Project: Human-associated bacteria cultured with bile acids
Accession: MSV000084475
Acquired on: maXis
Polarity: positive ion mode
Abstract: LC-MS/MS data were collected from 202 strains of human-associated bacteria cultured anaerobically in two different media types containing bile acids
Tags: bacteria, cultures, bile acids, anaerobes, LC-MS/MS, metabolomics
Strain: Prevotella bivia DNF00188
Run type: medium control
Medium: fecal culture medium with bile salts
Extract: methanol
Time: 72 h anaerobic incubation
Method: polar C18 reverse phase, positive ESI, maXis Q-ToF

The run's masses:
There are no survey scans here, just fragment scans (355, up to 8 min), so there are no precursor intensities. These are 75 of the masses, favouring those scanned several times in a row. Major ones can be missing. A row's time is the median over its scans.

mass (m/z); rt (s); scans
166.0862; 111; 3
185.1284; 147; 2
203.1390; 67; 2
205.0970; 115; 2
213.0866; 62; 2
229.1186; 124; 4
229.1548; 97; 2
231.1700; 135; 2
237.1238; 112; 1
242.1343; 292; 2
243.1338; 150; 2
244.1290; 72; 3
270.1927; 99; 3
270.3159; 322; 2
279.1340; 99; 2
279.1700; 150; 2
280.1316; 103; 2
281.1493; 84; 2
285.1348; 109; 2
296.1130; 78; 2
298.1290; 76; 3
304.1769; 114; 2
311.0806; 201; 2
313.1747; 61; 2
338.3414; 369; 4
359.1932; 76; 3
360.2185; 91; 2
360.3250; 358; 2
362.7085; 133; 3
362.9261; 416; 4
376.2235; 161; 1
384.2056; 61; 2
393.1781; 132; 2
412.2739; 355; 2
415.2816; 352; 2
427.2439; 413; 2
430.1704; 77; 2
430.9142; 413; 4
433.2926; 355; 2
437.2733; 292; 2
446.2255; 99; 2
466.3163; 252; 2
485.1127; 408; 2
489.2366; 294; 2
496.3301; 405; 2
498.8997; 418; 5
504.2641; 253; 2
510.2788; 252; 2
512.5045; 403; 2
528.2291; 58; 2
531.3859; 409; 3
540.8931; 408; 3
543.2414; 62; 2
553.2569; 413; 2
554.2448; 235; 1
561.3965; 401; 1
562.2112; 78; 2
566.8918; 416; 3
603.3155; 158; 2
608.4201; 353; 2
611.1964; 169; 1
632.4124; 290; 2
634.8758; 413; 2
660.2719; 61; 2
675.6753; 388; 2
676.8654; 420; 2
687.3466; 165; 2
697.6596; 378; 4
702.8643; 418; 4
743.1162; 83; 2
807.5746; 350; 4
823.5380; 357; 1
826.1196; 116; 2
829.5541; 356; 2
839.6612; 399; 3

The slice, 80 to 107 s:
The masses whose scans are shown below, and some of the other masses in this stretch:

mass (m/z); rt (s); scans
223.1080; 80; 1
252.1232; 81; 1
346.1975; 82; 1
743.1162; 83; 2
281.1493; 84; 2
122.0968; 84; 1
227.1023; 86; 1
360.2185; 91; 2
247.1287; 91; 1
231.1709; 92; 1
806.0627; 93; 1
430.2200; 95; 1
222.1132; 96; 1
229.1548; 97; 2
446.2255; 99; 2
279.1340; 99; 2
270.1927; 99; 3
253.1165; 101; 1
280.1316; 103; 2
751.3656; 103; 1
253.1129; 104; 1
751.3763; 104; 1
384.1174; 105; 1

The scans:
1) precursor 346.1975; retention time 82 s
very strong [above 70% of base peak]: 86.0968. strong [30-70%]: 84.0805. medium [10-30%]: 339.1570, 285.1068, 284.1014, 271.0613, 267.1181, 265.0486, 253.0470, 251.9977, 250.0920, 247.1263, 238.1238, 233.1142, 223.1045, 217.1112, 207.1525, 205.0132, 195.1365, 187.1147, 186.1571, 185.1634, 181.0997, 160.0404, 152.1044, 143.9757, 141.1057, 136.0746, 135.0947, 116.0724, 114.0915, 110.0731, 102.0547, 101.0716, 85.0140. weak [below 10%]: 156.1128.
Ion formula C15H28N3O6+; adduct and structure open. A better scan would help confirm this.

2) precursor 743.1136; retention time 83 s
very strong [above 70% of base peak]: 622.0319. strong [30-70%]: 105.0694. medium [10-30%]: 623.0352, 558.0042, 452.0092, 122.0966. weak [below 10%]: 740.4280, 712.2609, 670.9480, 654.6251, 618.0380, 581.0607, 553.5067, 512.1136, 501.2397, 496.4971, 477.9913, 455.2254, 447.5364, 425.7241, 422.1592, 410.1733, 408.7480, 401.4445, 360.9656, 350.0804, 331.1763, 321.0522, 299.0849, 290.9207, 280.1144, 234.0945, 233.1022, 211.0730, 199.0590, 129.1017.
Low-mass fragments fit 122.0966 C8H12N+, 105.0694 C8H9+. No confident formula. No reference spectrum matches.

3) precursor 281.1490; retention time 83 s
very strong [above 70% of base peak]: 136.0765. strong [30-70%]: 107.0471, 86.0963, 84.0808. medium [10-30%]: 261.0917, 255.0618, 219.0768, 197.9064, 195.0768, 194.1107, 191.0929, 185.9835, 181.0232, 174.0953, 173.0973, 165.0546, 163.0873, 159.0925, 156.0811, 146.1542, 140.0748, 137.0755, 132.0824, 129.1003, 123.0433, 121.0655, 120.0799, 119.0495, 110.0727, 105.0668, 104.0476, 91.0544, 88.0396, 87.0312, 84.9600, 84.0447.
C14H21N2O4+; most likely C14H20N2O4 as [M+H]+. No structure assigned. A better scan would help confirm this.
Structure candidates for C14H20N2O4 [M+H]+, most likely first: 0.06 2-(5-aminopentanoylamino)-3-(4-hydroxyphenyl)propanoic acid, NCCCCC(=O)NC(Cc1ccc(O)cc1)C(=O)O; 0.05 CCNCCC(=O)NC(Cc1ccc(O)cc1)C(=O)O; 0.03 CC(C)(N)CC(=O)NC(Cc1ccc(O)cc1)C(=O)O; 0.03 CCCC(N)C(=O)NC(Cc1ccc(O)cc1)C(=O)O; 0.03 2-(4-aminopentanoylamino)-3-(4-hydroxyphenyl)propanoic acid, CC(N)CCC(=O)NC(Cc1ccc(O)cc1)C(=O)O; 0.80 other
Fragment ions: m/z 84.0447 C4H6NO+; m/z 84.0808 C5H10N+; m/z 86.0963 C5H12N+; m/z 88.0396 C3H6NO2+; m/z 91.0544 C7H7+; m/z 119.0495 C8H7O+; m/z 120.0799 C8H10N+; m/z 121.0655 C8H9O+; m/z 123.0433 C7H7O2+; m/z 136.0765 C8H10NO+; m/z 156.0811 C11H10N+; m/z 159.0925 C10H11N2+; m/z 163.0873 C9H11N2O+; m/z 165.0546 C9H9O3+; m/z 191.0929 C11H13NO2+•; m/z 195.0768 C9H11N2O3+ (loss of C5H10O); m/z 219.0768 C11H11N2O3+

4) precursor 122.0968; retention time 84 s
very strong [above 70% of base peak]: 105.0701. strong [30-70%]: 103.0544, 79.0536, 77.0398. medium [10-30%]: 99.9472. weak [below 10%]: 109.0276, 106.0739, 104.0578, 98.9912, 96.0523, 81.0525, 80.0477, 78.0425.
Precursor loses NH3 to 105.0701, C2H7N to 77.0398. Tentative formulas, best first: C8H12N+, score 0.66. Assuming C8H12N+: peaks explained: 105.0701 C8H9+, 79.0536 C6H7+. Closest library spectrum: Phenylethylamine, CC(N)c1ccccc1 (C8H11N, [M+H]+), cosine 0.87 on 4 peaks; too weak to name it.

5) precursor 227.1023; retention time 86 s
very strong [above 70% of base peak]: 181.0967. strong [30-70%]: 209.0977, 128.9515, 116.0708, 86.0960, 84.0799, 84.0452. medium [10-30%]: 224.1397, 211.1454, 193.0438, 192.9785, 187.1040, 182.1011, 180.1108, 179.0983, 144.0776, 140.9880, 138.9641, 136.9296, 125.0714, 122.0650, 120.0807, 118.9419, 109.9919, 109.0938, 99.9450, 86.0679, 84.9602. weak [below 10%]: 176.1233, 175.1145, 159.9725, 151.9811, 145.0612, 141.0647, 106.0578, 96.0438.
C10H15N2O4+; most likely C10H14N2O4 as [M+H]+. No structure assigned.
Structure candidates for C10H14N2O4 [M+H]+, most likely first: 0.07 Carbidopa, CC(Cc1ccc(O)c(O)c1)(NN)C(=O)O; 0.05 Cyclo(Pro-Glu), O=C(O)CCC1NC(=O)C2CCCN2C1=O; 0.88 other
Fragment ions: m/z 84.0452 C4H6NO+; m/z 84.0799 C5H10N+; m/z 86.0960 C5H12N+; m/z 96.0438 C5H6NO+; m/z 116.0708 C5H10NO2+; m/z 120.0807 C8H10N+; m/z 125.0714 C6H9N2O+; m/z 145.0612 C5H9N2O3+ (loss of C5H6O); m/z 181.0967 C9H13N2O2+ (loss of CH2O2)

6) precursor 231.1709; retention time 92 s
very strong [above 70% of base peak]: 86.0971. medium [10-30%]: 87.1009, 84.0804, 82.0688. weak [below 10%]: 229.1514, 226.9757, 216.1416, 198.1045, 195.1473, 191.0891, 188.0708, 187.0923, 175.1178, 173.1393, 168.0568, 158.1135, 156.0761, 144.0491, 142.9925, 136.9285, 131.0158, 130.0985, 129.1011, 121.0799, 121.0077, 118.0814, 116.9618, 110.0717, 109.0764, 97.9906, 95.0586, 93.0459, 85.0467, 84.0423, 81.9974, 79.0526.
C11H23N2O3+; most likely C11H22N2O3 as [M+H]+. No structure assigned.
Fragment ions: m/z 84.0804 C5H10N+; m/z 86.0971 C5H12N+; m/z 109.0764 C6H9N2+

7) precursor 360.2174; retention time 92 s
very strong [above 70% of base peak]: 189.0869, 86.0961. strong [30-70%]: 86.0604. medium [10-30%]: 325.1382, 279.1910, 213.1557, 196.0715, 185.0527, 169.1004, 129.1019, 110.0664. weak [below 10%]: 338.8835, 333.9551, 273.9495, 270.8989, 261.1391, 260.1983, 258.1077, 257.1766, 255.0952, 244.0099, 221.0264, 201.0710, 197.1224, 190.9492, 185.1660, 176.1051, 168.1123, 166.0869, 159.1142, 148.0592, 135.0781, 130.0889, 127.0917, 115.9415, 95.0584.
Tentative composition C21H30NO4+. Much of the strong signal is not assigned to this ion.

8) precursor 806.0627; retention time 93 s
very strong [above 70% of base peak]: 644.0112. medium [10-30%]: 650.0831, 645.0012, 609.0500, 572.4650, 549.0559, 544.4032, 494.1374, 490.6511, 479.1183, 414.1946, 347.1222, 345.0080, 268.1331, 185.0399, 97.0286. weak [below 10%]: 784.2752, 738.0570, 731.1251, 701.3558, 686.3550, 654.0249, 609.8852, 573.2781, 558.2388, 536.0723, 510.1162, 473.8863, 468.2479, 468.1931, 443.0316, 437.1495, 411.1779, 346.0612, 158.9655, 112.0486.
Precursor loses C6H10O5 to 644.0112. Low-mass fragments fit 97.0286 C5H5O2+. No confident formula. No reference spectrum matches.

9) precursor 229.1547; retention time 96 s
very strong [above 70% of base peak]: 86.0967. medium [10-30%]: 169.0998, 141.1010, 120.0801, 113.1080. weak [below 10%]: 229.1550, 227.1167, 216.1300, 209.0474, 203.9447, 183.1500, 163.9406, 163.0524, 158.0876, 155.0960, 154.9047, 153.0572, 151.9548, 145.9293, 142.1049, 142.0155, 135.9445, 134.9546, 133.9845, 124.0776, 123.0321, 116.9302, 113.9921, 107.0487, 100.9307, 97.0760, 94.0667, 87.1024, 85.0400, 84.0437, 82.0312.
C11H21N2O3+; most likely C11H20N2O3 as [M+H]+. No structure assigned.
Fragment ions: m/z 84.0437 C4H6NO+; m/z 86.0967 C5H12N+; m/z 97.0760 C5H9N2+; m/z 107.0487 C7H7O+; m/z 113.1080 C6H13N2+; m/z 120.0801 C8H10N+; m/z 229.1550 precursor

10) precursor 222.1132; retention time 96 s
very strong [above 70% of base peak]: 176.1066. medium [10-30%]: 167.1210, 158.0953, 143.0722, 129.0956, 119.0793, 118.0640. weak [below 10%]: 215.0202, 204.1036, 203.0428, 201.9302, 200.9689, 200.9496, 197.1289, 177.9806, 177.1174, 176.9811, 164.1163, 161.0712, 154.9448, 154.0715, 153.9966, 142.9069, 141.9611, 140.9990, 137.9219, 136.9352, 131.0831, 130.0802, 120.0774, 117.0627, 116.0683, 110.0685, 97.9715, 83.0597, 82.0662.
C12H16NO3+; most likely C12H15NO3 as [M+H]+. No structure assigned.
Fragment ions: m/z 143.0722 C10H9N+•; m/z 176.1066 C11H14NO+ (loss of CH2O2)

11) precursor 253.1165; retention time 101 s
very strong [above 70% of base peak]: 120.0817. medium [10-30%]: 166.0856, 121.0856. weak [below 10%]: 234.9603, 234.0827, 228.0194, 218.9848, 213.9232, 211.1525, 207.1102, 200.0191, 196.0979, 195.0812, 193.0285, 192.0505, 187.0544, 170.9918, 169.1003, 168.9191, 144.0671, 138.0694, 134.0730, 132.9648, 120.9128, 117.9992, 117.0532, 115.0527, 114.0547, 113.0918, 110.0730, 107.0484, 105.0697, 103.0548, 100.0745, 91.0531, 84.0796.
No confident formula. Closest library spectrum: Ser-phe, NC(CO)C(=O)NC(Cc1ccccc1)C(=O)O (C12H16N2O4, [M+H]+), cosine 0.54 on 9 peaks; too weak to name it.

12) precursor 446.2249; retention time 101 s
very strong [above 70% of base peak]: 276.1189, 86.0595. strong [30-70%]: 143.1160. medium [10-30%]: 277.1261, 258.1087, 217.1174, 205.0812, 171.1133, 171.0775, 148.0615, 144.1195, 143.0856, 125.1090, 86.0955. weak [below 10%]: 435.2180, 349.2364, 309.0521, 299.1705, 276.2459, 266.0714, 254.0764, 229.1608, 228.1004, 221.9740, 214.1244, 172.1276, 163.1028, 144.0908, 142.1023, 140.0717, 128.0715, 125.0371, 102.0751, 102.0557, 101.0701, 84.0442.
Tentative composition C18H32N5O8+.
Fragment ions: m/z 84.0442 C4H6NO+; m/z 86.0595 C4H8NO+; m/z 86.0955 C5H12N+; m/z 101.0701 C4H9N2O+; m/z 102.0557 C4H8NO2+; m/z 128.0715 C6H10NO2+; m/z 143.0856 C11H11+; m/z 148.0615 C6H6N5+; m/z 171.1133 C8H15N2O2+; m/z 205.0812 C7H13N2O5+; m/z 217.1174 C9H17N2O4+; m/z 254.0764 C10H12N3O5+; m/z 258.1087 C10H16N3O5+; m/z 276.1189 C10H18N3O6+

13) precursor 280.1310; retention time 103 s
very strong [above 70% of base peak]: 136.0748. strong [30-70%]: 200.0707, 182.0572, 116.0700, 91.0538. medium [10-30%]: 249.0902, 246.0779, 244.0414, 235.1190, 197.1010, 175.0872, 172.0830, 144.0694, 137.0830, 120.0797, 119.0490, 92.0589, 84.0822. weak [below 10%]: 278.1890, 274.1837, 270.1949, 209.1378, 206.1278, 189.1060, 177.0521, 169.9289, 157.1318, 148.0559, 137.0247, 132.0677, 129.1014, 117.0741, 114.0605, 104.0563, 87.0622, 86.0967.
Tentatively asparaginyl-phenylalanine, NC(=O)CC(N)C(=O)NC(Cc1ccccc1)C(=O)O or a related isomer (C13H17N3O4, [M+H]+). A better scan would help confirm this.
Fragment ions: m/z 86.0967 C5H12N+; m/z 91.0538 C7H7+; m/z 116.0700 C5H10NO2+; m/z 119.0490 C8H7O+; m/z 129.1014 C6H13N2O+; m/z 136.0748 C8H10NO+; m/z 137.0830 C8H11NO+•; m/z 175.0872 C10H11N2O+; m/z 182.0572 C9H10O4+•; m/z 200.0707 C12H10NO2+; m/z 206.1278 C11H16N3O+ (loss of C2H2O3)

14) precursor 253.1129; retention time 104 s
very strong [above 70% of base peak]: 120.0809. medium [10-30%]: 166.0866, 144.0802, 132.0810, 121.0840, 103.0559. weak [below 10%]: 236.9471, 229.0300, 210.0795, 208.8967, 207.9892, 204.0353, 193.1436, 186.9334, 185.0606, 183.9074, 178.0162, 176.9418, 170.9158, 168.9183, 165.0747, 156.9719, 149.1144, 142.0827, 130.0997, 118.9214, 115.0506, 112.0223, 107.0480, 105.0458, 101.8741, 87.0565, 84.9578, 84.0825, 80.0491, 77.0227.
Low-mass fragments fit 144.0802 C10H10N+, 132.0810 C9H10N+, 120.0809 C8H10N+, 80.0491 C5H6N+. No confident formula. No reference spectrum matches.

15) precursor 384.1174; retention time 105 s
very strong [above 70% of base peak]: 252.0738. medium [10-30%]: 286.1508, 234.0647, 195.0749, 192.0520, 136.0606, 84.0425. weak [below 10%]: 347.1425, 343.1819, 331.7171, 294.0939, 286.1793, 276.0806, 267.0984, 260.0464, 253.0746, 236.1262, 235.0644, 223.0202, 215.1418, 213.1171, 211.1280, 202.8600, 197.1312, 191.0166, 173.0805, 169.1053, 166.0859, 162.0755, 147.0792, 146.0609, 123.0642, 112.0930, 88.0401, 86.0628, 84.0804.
Tentatively S-N6-succinyladenosine, O=C(O)CC(Nc1ncnc2c1ncn2C1OC(CO)C(O)C1O)C(=O)O or a related isomer (C14H17N5O8, [M+H]+). A better scan would help confirm this.
Structure candidates for C14H17N5O8 [M+H]+, most likely first: 0.35 S-N6-succinyladenosine, O=C(O)CC(Nc1ncnc2c1ncn2C1OC(CO)C(O)C1O)C(=O)O; 0.65 other
Fragment ions: m/z 84.0804 C5H10N+; m/z 88.0401 C3H6NO2+; m/z 136.0606 C4H10NO4+; m/z 146.0609 C9H8NO+; m/z 162.0755 C6H12NO4+; m/z 166.0859 C9H12NO2+; m/z 173.0805 C8H13O4+; m/z 192.0520 C7H6N5O2+; m/z 223.0202 C5H7N2O8+; m/z 234.0647 C11H10N2O4+•; m/z 267.0984 C12H15N2O5+

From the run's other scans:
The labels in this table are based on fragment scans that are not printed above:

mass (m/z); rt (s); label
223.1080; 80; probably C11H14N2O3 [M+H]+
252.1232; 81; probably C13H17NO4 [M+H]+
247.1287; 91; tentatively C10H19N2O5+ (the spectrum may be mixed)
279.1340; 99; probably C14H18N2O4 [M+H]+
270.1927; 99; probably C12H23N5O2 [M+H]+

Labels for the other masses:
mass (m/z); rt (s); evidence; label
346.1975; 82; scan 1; probably C15H28N3O6+
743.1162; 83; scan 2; unassigned
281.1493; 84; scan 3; probably C14H20N2O4 [M+H]+
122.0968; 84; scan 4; unassigned
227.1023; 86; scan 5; probably C10H14N2O4 [M+H]+
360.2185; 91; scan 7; tentatively C21H30NO4+ (the spectrum may be mixed)
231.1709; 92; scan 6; probably C11H22N2O3 [M+H]+
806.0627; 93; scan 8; unassigned
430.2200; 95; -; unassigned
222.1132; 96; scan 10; probably C12H15NO3 [M+H]+
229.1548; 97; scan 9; probably C11H20N2O3 [M+H]+
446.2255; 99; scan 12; tentatively C18H32N5O8+
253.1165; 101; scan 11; unassigned
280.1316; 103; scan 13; tentatively asparaginyl-phenylalanine or an isomer, C13H17N3O4 [M+H]+
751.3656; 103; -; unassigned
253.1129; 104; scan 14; unassigned
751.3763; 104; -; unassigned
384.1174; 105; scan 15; tentatively S-N6-succinyladenosine or an isomer, C14H17N5O8 [M+H]+